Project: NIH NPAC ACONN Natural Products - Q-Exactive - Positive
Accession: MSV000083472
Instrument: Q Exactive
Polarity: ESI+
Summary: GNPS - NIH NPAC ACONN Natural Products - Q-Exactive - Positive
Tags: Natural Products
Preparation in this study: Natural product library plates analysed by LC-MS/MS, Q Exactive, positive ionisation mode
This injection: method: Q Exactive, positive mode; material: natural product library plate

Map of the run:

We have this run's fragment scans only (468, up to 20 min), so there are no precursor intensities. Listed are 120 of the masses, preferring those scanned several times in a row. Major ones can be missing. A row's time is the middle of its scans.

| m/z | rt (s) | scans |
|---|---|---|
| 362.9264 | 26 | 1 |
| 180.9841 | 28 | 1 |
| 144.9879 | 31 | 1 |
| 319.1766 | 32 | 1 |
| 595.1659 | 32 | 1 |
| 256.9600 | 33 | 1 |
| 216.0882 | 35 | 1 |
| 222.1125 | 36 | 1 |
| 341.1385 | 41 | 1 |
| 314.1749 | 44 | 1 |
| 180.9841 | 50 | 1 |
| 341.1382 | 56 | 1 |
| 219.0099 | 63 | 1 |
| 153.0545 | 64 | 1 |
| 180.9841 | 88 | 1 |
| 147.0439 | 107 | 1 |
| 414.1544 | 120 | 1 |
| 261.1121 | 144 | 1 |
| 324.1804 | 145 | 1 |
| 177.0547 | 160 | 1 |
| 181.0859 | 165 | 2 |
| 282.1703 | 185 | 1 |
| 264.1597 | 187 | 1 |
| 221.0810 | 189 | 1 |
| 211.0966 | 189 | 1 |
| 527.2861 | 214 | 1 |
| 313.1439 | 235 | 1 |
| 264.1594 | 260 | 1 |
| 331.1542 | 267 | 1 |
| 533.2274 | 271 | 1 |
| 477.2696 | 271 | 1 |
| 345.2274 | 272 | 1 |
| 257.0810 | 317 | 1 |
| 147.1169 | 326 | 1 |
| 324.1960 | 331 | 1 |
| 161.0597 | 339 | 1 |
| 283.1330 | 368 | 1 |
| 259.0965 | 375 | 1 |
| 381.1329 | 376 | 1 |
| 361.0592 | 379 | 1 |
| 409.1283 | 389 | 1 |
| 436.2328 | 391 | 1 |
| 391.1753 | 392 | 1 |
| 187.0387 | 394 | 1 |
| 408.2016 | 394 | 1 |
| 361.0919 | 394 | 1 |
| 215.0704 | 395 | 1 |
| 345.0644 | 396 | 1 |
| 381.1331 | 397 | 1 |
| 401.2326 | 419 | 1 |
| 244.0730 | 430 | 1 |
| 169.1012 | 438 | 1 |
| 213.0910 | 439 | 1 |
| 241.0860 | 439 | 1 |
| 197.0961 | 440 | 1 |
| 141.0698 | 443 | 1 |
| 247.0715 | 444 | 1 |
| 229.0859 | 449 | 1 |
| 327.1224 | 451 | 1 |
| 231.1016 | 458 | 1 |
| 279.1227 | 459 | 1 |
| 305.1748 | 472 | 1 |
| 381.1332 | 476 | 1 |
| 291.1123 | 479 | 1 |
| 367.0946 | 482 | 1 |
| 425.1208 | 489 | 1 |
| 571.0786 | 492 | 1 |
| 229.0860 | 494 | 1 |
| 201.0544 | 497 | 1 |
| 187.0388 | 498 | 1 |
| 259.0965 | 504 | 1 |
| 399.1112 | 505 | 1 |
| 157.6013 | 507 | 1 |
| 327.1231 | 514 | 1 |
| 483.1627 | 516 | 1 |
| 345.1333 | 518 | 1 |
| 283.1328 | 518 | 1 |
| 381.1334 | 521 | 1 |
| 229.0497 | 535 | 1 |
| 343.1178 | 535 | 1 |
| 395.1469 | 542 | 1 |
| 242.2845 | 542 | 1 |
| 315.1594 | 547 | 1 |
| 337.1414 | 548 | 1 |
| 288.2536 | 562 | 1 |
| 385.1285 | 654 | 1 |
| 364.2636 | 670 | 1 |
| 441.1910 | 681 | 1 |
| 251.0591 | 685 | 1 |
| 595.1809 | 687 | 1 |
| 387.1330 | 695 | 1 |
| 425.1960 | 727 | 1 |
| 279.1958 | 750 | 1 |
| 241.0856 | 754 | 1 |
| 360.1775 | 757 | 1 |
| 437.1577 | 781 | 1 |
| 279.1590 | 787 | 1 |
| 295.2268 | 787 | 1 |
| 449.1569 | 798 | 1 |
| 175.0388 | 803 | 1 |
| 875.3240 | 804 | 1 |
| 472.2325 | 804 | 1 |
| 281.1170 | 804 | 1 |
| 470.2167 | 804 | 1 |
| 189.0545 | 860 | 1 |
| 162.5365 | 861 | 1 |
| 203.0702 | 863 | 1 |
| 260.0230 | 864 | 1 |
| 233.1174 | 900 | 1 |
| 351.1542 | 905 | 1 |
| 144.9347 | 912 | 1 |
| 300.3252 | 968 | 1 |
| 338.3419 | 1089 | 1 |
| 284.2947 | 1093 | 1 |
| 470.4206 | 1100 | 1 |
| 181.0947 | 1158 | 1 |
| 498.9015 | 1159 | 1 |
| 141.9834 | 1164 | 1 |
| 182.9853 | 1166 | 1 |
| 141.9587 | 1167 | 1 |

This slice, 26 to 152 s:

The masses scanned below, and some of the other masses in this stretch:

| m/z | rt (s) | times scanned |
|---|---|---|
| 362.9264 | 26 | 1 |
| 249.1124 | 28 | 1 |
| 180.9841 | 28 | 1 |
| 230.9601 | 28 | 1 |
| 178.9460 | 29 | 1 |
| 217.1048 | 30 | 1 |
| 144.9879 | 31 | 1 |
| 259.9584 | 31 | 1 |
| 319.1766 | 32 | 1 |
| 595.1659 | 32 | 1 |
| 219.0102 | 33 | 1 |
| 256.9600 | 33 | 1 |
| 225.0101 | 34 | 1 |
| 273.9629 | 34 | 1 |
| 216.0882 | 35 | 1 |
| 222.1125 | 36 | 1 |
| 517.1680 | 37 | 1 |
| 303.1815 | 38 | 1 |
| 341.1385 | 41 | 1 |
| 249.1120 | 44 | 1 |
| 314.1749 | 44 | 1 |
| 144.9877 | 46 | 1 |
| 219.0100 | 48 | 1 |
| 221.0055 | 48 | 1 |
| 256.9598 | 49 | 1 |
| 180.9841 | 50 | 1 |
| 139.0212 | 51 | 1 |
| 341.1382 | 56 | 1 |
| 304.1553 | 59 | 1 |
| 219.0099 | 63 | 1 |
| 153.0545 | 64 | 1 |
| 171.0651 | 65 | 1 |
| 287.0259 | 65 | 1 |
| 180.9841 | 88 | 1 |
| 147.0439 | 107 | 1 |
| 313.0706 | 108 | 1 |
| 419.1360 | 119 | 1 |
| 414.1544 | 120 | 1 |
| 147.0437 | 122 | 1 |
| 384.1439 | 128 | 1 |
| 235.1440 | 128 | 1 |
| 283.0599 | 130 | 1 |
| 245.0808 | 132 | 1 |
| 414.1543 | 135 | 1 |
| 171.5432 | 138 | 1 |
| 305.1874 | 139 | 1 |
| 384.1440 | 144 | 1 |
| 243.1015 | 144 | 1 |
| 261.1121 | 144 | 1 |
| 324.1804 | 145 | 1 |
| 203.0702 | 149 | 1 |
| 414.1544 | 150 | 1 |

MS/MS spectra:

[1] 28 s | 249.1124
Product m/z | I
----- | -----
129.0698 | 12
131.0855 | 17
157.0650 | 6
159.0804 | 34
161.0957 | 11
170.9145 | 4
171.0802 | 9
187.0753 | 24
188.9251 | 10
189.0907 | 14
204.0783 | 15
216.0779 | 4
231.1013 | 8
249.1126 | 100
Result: Ion formula C14H17O4+; adduct and structure open.
Peaks:
- 129.0698: C10H9+
- 131.0855: C10H11+
- 157.0650: C11H9O+
- 159.0804: C11H11O+
- 161.0957: C11H13O+
- 171.0802: C12H11O+
- 187.0753: C12H11O2+
- 189.0907: C12H13O2+
- 204.0783: C12H12O3+•
- 216.0779: C13H12O3+•
- 231.1013: C14H15O3+
- 249.1126: C14H17O4+ precursor

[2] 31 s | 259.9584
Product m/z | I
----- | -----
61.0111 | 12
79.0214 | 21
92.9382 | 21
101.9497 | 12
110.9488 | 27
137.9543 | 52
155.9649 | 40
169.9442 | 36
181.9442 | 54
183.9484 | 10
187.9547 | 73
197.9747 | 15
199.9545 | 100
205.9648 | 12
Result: Likely inorganic or metal-containing ion.

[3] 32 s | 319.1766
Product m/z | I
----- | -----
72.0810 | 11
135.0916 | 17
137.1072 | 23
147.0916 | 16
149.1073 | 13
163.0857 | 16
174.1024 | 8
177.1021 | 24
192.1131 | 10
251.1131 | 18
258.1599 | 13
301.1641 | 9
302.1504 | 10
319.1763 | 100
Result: C16H23N4O3+; most likely C16H22N4O3 as [M+H]+. No structure assigned.
Chance of each structure for C16H22N4O3 [M+H]+:
- CC(C)C(N)C(=O)C1(N)C(=O)N(C)c2ccccc2N(C)C1=O: 0.21
- CCCC(N)C(=O)C1(N)C(=O)N(C)c2ccccc2N(C)C1=O: 0.11
- something else: 0.68
Peaks:
- 72.0810: C4H10N+
- 135.0916: C8H11N2+
- 137.1072: C8H13N2+
- 147.0916: C9H11N2+
- 149.1073: C9H13N2+
- 163.0857: C9H11N2O+
- 174.1024: C10H12N3+
- 177.1021: C10H13N2O+
- 192.1131: C10H14N3O+
- 251.1131: C11H15N4O3+
- 258.1599: C15H20N3O+
- 302.1504: C16H20N3O3+
- 319.1763: C16H23N4O3+ precursor

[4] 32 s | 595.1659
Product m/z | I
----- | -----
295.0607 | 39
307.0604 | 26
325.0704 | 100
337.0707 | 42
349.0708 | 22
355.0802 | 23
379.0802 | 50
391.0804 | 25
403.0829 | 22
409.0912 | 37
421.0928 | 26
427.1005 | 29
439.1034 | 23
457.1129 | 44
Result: Vicenin 2, C27H30O15, [M+H]+, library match (level 2). SMILES O=c1cc(-c2ccc(O)cc2)oc2c(C3OC(CO)C(O)C(O)C3O)c(O)c(C3OC(CO)C(O)C(O)C3O)c(O)c12 The spectrum does not separate it from 5,7-dihydroxy-3-(4-hydroxyphenyl)-6,8-bis[3,4,5-trihydroxy-6-(hydroxymethyl)oxan-2-yl]chromen-4-one (O=c1c(-c2ccc(O)cc2)coc2c(C3OC(CO)C(O)C(O)C3O)c(O)c(C3OC(CO)C(O)C(O)C3O)c(O)c12). Class: Phenylpropanoids and polyketides / Flavonoids.
Peaks:
- 295.0607: C17H11O5+
- 307.0604: C18H11O5+
- 325.0704: C18H13O6+
- 337.0707: C19H13O6+
- 355.0802: C19H15O7+
- 457.1129: C23H21O10+

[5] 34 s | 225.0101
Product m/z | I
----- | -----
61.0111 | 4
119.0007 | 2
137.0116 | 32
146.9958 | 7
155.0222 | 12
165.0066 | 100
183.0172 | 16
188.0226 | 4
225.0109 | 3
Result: Best ion formula, uncertain: C7H10KN2O2S+.
Peaks:
- 137.0116: C4H6KN2O+
- 146.9958: C5H4KN2O+
- 155.0222: C4H8KN2O2+
- 165.0066: C5H6KN2O2+
- 225.0109: C7H10KN2O2S+ precursor

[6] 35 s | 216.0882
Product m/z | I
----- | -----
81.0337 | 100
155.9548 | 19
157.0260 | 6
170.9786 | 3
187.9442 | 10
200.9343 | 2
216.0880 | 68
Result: [M+H]+ of C10H9N5O; best candidate, uncertain: kinetin, c1coc(CNc2[nH]cnc3ncnc2-3)c1. Likely class: Imidazopyrimidines.
Chance of each structure for C10H9N5O [M+H]+:
- kinetin, c1coc(CNc2[nH]cnc3ncnc2-3)c1: 0.55
- N-(furan-2-ylmethyl)-1H-pyrazolo[5,4-d]pyrimidin-4-amine, c1coc(CN=c2ncnc3[nH][nH]cc2-3)c1: 0.07
- something else: 0.38
Peaks:
- 81.0337: C5H5O+
- 216.0880: C10H10N5O+ precursor

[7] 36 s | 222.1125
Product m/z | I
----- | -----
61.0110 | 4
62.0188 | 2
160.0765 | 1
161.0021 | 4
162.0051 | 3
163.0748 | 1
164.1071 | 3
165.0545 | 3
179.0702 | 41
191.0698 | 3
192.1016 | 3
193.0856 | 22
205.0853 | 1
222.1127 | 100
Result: [M+H]+ of hydrocotarnine (C12H15NO3); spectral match. O(C)c1c2c(cc3c1OCO3)CCN(C)C2. Class: Organoheterocyclic compounds > Tetrahydroisoquinolines.
Peaks:
- 164.1071: C10H14NO+
- 165.0545: C9H9O3+
- 179.0702: C10H11O3+
- 191.0698: C11H11O3+
- 192.1016: C11H14NO2+
- 193.0856: C11H13O3+
- 205.0853: C12H13O3+
- 222.1127: C12H16NO3+ precursor

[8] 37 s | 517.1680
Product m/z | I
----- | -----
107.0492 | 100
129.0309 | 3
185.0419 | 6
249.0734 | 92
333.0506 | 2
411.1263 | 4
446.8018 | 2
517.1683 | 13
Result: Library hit: CC(O)C(O)(Cc1ccc(O)cc1)C(=O)OCc1ccc(OC2OC(CO)C(O)C(O)C2O)cc1; C24H30O11; [M+Na]+. Isomers are not excluded. Belongs to Organooxygen compounds.
Peaks:
- 107.0492: C7H7O+
- 129.0309: C7H6NaO+
- 185.0419: C6H10NaO5+
- 249.0734: C11H14NaO5+
- 411.1263: C17H24NaO10+
- 517.1683: C24H30NaO11+ precursor

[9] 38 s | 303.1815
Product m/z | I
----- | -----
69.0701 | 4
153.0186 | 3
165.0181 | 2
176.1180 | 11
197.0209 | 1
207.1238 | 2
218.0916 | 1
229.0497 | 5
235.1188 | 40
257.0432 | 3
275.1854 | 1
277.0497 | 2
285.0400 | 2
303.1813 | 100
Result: C16H23N4O2+; most likely C16H22N4O2 as [M+H]+. No structure assigned.
Peaks:
- 69.0701: C5H9+
- 176.1180: C10H14N3+
- 207.1238: C10H15N4O+
- 235.1188: C11H15N4O2+
- 303.1813: C16H23N4O2+ precursor

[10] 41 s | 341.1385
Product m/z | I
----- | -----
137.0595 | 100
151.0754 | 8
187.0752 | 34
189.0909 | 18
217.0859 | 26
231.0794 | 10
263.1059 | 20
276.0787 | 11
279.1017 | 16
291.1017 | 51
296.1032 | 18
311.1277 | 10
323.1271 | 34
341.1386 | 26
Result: Comes out with scan 9, and the two masses fit one molecule, C16H22N4O2, as [M+H]+ there and [M+K]+ here. Going by this scan only: Ion formula C20H21O5+; adduct and structure open.
Peaks:
- 137.0595: C8H9O2+
- 151.0754: C9H11O2+
- 187.0752: C12H11O2+
- 189.0909: C12H13O2+
- 217.0859: C13H13O3+
- 231.0794: C17H11O+
- 263.1059: C18H15O2+
- 276.0787: C18H12O3+•
- 279.1017: C18H15O3+
- 291.1017: C19H15O3+
- 296.1032: C18H16O4+•
- 311.1277: C19H19O4+
- 323.1271: C20H19O4+
- 341.1386: C20H21O5+ precursor

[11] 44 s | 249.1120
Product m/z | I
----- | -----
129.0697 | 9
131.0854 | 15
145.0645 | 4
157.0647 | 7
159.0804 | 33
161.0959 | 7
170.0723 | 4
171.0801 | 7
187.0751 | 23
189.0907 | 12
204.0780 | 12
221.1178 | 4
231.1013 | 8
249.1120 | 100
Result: Ion formula C14H17O4+; adduct and structure open.
Peaks:
- 129.0697: C10H9+
- 131.0854: C10H11+
- 145.0645: C10H9O+
- 157.0647: C11H9O+
- 159.0804: C11H11O+
- 161.0959: C11H13O+
- 170.0723: C12H10O+•
- 171.0801: C12H11O+
- 187.0751: C12H11O2+
- 189.0907: C12H13O2+
- 204.0780: C12H12O3+•
- 221.1178: C13H17O3+
- 231.1013: C14H15O3+
- 249.1120: C14H17O4+ precursor

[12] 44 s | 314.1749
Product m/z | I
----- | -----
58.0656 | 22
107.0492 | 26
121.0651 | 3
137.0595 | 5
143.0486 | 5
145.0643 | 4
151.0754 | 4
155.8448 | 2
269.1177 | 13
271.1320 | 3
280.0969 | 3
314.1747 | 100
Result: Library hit: Lotusine; C19H24NO3; [M]+; C(c1ccc(O)cc1)C1c2cc(OC)c(O)cc2CC[N+]1(C)C. The spectrum does not separate it from Magnocurarine (COc1cc2c(cc1O)C(Cc1ccc(O)cc1)[N+](C)(C)CC2). (Organoheterocyclic compounds > Isoquinolines and derivatives).
Peaks:
- 58.0656: C3H8N+
- 107.0492: C7H7O+
- 121.0651: C8H9O+
- 137.0595: C8H9O2+
- 143.0486: C10H7O+
- 145.0643: C10H9O+
- 151.0754: C9H11O2+
- 269.1177: C17H17O3+
- 271.1320: C17H19O3+
- 314.1747: C19H24NO3+ precursor

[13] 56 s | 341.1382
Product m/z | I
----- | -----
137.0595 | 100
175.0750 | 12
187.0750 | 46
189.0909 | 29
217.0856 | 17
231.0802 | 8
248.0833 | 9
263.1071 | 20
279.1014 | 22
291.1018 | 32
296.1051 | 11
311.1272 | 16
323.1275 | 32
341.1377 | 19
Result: Ion formula C20H21O5+; adduct and structure open.
Peaks:
- 137.0595: C8H9O2+
- 175.0750: C11H11O2+
- 187.0750: C12H11O2+
- 189.0909: C12H13O2+
- 217.0856: C13H13O3+
- 231.0802: C17H11O+
- 263.1071: C18H15O2+
- 279.1014: C18H15O3+
- 291.1018: C19H15O3+
- 296.1051: C18H16O4+•
- 311.1272: C19H19O4+
- 323.1275: C20H19O4+
- 341.1377: C20H21O5+ precursor

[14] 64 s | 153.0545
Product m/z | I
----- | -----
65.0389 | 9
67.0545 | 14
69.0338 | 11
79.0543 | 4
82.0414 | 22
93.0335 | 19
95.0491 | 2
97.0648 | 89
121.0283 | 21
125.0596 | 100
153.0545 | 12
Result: Ion formula C8H9O3+; adduct and structure open.
Peaks:
- 65.0389: C5H5+
- 67.0545: C5H7+
- 69.0338: C4H5O+
- 93.0335: C6H5O+
- 97.0648: C6H9O+
- 121.0283: C7H5O2+
- 125.0596: C7H9O2+
- 153.0545: C8H9O3+ precursor

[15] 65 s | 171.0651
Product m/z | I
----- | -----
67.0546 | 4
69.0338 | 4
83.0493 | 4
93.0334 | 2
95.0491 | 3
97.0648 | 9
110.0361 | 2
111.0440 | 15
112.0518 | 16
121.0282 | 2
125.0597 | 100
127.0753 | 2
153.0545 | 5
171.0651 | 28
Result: Ion formula C8H11O4+; adduct and structure open. Another ion of the same compound would help confirm this.
Peaks:
- 67.0546: C5H7+
- 83.0493: C5H7O+
- 97.0648: C6H9O+
- 111.0440: C6H7O2+
- 125.0597: C7H9O2+
- 153.0545: C8H9O3+
- 171.0651: C8H11O4+ precursor

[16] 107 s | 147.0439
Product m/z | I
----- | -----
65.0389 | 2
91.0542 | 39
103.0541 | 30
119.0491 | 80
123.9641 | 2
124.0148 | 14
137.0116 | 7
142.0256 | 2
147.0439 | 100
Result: Ion formula C9H7O2+; adduct and structure open.
Peaks:
- 91.0542: C7H7+
- 103.0541: C8H7+
- 119.0491: C8H7O+
- 147.0439: C9H7O2+ precursor

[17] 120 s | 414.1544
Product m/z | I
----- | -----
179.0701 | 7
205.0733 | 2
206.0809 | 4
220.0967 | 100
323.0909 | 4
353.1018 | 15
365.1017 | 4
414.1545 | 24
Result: [M+H]+, C22H23NO7, COc1ccc2c(c1OC)C(=O)OC2C1c2c(cc3c(c2OC)OCO3)CCN1C, Noscapine [level 2]. Belongs to Phthalide isoquinolines.
Peaks:
- 179.0701: C10H11O3+
- 206.0809: C11H12NO3+
- 220.0967: C12H14NO3+
- 323.0909: C19H15O5+
- 353.1018: C20H17O6+
- 365.1017: C21H17O6+
- 414.1545: C22H24NO7+ precursor

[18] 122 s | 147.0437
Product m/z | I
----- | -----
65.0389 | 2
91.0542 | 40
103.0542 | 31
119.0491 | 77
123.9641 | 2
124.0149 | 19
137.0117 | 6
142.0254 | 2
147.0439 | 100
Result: Ion formula C9H7O2+; adduct and structure open.
Peaks:
- 91.0542: C7H7+
- 103.0542: C8H7+
- 119.0491: C8H7O+
- 147.0439: C9H7O2+ precursor

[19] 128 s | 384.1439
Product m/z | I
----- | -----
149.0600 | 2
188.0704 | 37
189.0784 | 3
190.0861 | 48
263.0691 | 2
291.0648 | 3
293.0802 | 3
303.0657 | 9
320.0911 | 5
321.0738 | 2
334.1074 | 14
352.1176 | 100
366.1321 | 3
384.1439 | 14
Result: Level 2: Rhoeadine | C21H21NO6 | [M+H]+ | C1Cc2cc3c(cc2C2OC(OC)c4c(ccc5c4OCO5)C2N1C)OCO3. Compound class: Rhoeadine alkaloids.
Peaks:
- 149.0600: C9H9O2+
- 188.0704: C11H10NO2+
- 190.0861: C11H12NO2+
- 291.0648: C18H11O4+
- 293.0802: C18H13O4+
- 303.0657: C19H11O4+
- 320.0911: C19H14NO4+
- 334.1074: C20H16NO4+
- 352.1176: C20H18NO5+
- 384.1439: C21H22NO6+ precursor

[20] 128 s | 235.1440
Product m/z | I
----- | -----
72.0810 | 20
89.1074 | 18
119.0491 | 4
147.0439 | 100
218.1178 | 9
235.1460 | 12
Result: Ion formula C13H19N2O2+; adduct and structure open. Likely class: Cinnamic acids and derivatives.
Peaks:
- 72.0810: C4H10N+
- 89.1074: C4H13N2+
- 147.0439: C9H7O2+
- 218.1178: C13H16NO2+
- 235.1460: C13H19N2O2+ precursor

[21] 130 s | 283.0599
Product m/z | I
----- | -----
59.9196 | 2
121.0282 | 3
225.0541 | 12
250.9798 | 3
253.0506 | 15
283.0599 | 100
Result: C16H11O5+; most likely C16H10O5 as [M+H]+. No structure assigned.

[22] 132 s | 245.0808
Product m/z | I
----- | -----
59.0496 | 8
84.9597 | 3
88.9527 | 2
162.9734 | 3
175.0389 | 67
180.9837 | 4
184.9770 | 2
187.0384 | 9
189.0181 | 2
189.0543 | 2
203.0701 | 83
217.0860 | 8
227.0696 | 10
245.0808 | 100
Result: Likely Khellactone, CC1(C)Oc2ccc3ccc(=O)oc3c2C(O)C1O (C14H14O5, [M+H-H2O]+). Likely class: Coumarins and derivatives.
Chance of each structure for C14H14O5 [M+H-H2O]+:
- Khellactone, CC1(C)Oc2ccc3ccc(=O)oc3c2C(O)C1O: 0.86
- CC1(C)Oc2c(ccc3ccc(=O)oc23)C(O)C1O: 0.05
- CC1(C)Oc2ccc3c(=O)ccoc3c2C(O)C1O: 0.04
- something else: 0.05
Peaks:
- 59.0496: C3H7O+
- 175.0389: C10H7O3+
- 187.0384: C11H7O3+
- 203.0701: C12H11O3+
- 217.0860: C13H13O3+
- 227.0696: C14H11O3+
- 245.0808: C14H13O4+ precursor

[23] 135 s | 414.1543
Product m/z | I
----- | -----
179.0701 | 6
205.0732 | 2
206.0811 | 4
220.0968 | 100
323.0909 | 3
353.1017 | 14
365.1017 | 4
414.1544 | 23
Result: Level 2: Noscapine | C22H23NO7 | [M+H]+ | COc1ccc2c(c1OC)C(=O)OC2C1c2c(cc3c(c2OC)OCO3)CCN1C. (Alkaloids and derivatives > Phthalide isoquinolines).
Peaks:
- 179.0701: C10H11O3+
- 206.0811: C11H12NO3+
- 220.0968: C12H14NO3+
- 323.0909: C19H15O5+
- 353.1017: C20H17O6+
- 365.1017: C21H17O6+
- 414.1544: C22H24NO7+ precursor

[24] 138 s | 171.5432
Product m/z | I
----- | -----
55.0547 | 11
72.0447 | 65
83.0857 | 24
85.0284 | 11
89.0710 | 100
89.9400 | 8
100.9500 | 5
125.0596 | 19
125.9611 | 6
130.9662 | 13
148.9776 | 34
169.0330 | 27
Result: Unknown.

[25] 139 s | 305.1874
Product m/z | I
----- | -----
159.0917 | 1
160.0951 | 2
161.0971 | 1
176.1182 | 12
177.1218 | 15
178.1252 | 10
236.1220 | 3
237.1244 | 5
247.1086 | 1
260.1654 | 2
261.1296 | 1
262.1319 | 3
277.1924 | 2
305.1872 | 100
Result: Precursor loses CO to 277.1924, CH3NO to 260.1654, C5H8 to 237.1244. Fragments with one fitting formula: 159.0917 C10H11N2+.

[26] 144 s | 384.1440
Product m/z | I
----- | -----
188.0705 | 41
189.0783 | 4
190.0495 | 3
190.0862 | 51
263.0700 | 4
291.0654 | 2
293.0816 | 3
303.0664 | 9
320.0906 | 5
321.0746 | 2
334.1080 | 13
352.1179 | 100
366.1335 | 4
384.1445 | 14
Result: Putatively Rhoeadine (C21H21NO6, [M+H]+): COC1OC2c3cc4c(cc3CCN(C)C2c2ccc3c(c21)OCO3)OCO4. Belongs to Alkaloids and derivatives / Rhoeadine alkaloids.
Peaks:
- 188.0705: C11H10NO2+
- 190.0495: C10H8NO3+
- 190.0862: C11H12NO2+
- 263.0700: C17H11O3+
- 291.0654: C18H11O4+
- 293.0816: C18H13O4+
- 320.0906: C19H14NO4+
- 334.1080: C20H16NO4+
- 352.1179: C20H18NO5+
- 366.1335: C21H20NO5+
- 384.1445: C21H22NO6+ precursor

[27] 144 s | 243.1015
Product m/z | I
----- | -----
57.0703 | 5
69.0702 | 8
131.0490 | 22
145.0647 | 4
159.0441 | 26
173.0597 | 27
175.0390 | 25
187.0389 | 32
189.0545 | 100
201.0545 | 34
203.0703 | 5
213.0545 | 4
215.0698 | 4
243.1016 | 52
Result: Ion formula C15H15O3+; adduct and structure open. Likely class: Coumarins and derivatives.
Peaks:
- 57.0703: C4H9+
- 69.0702: C5H9+
- 131.0490: C9H7O+
- 159.0441: C10H7O2+
- 173.0597: C11H9O2+
- 175.0390: C10H7O3+
- 187.0389: C11H7O3+
- 189.0545: C11H9O3+
- 201.0545: C12H9O3+
- 203.0703: C12H11O3+
- 213.0545: C13H9O3+
- 215.0698: C13H11O3+
- 243.1016: C15H15O3+ precursor

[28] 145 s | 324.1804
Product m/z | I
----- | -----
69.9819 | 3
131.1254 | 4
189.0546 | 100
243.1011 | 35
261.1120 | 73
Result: C17H26NO5+; most likely C17H22O5 as [M+NH4]+. No structure assigned. Likely class: Coumarins and derivatives.
Chance of each structure for C17H22O5 [M+NH4]+:
- CCOC(C)(C)C(O)Cc1c(OC)ccc2ccc(=O)oc12: 0.39
- 8-(2-ethoxy-3-hydroxy-3-methylbutyl)-7-methoxychromen-2-one, CCOC(Cc1c(OC)ccc2ccc(=O)oc12)C(C)(C)O: 0.04
- something else: 0.57
Peaks:
- 243.1011: C15H15O3+
- 261.1120: C15H17O4+

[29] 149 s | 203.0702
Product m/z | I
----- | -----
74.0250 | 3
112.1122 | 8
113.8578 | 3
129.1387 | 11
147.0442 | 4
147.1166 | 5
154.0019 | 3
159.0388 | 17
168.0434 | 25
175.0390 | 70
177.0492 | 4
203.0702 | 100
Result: Best ion formula, uncertain: C12H11O3+.
Chance of each structure for C12H10O3 [M+H]+:
- 7,8-dihydro-6H-furo[2,3-g]chromene-2-carbaldehyde, O=Cc1cc2cc3c(cc2o1)CCCO3: 0.31
- 7-hydroxy-3-prop-2-enylchromen-2-one, C=CCc1cc2ccc(O)cc2oc1=O: 0.12
- 3-(4-oxo-2,3-dihydrochromen-7-yl)prop-2-enal, O=CC=Cc1ccc2c(c1)OCCC2=O: 0.10
- 7-hydroxy-8-prop-2-enylchromen-2-one, C=CCc1c(O)ccc2ccc(=O)oc12: 0.09
- something else: 0.38
Peaks:
- 147.0442: C9H7O2+
- 175.0390: C10H7O3+
- 203.0702: C12H11O3+ precursor

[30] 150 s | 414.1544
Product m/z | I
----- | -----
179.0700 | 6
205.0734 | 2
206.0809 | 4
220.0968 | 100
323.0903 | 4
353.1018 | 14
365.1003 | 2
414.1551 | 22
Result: Neutral formula C22H23NO7 ([M+H]+); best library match Noscapine, SMILES COc1ccc2c(c1OC)C(=O)OC2C1c2c(cc3c(c2OC)OCO3)CCN1C. Belongs to Alkaloids and derivatives > Phthalide isoquinolines.
Peaks:
- 179.0700: C10H11O3+
- 206.0809: C11H12NO3+
- 220.0968: C12H14NO3+
- 323.0903: C19H15O5+
- 353.1018: C20H17O6+
- 414.1551: C22H24NO7+ precursor

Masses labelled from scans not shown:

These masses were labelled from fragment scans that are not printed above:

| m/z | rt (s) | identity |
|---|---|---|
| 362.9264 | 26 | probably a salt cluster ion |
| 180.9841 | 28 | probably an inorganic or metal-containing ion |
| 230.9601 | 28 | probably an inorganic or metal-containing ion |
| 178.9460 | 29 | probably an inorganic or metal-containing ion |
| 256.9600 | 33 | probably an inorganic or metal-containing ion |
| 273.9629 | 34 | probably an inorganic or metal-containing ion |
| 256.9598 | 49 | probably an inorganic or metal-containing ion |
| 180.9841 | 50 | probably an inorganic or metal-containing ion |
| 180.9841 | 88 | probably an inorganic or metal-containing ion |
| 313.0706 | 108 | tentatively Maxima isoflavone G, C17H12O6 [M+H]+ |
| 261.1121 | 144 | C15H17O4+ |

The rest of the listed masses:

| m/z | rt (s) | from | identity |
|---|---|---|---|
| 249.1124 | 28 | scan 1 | C14H17O4+ |
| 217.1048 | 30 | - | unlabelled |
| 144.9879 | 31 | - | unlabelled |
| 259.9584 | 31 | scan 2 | probably an inorganic or metal-containing ion |
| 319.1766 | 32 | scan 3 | probably C16H22N4O3 [M+H]+ |
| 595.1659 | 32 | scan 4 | putatively Vicenin 2 or an isomer, C27H30O15 [M+H]+ |
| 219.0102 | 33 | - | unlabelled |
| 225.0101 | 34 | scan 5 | tentatively C7H10KN2O2S+ |
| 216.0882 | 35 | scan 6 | tentatively kinetin, C10H9N5O [M+H]+ |
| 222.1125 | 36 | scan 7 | putatively hydrocotarnine, C12H15NO3 [M+H]+ |
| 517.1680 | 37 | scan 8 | putatively CC(O)C(O)(Cc1ccc(O)cc1)C(=O)OCc1ccc(OC2OC(CO)C(O)C(O)C2O)cc1 or an isomer, C24H30O11 [M+Na]+ |
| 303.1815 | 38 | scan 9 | probably C16H22N4O2 [M+H]+ |
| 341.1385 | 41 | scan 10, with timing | C20H21O5+, though it may just be [M+K]+ of the molecule that gives 303.1815 (C16H22N4O2) |
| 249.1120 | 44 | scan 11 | C14H17O4+ |
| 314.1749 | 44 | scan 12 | putatively Lotusine or an isomer, C19H24NO3 [M]+ |
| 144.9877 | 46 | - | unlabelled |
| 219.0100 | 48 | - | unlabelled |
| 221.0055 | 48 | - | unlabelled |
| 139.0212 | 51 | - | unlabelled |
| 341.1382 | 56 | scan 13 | C20H21O5+ |
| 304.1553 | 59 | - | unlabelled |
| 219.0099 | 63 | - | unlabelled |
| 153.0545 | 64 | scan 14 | C8H9O3+ |
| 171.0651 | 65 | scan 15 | probably C8H11O4+ |
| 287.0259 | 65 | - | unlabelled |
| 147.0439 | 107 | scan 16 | C9H7O2+ |
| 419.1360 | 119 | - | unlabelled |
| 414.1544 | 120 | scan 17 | putatively Noscapine, C22H23NO7 [M+H]+ |
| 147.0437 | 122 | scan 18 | C9H7O2+ |
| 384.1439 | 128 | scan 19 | putatively Rhoeadine, C21H21NO6 [M+H]+ |
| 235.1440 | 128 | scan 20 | C13H19N2O2+ |
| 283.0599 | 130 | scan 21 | probably C16H10O5 [M+H]+ |
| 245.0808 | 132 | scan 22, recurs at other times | likely Khellactone, C14H14O5 [M+H-H2O]+ (perhaps background, or a peak's tail) |
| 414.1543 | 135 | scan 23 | putatively Noscapine, C22H23NO7 [M+H]+ |
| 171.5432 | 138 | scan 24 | unlabelled |
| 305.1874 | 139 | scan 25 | unlabelled |
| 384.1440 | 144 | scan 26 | putatively Rhoeadine, C21H21NO6 [M+H]+ |
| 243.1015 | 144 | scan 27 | C15H15O3+ |
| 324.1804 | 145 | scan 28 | probably C17H22O5 [M+NH4]+ |
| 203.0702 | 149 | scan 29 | tentatively C12H11O3+ |
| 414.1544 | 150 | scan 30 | putatively Noscapine, C22H23NO7 [M+H]+ |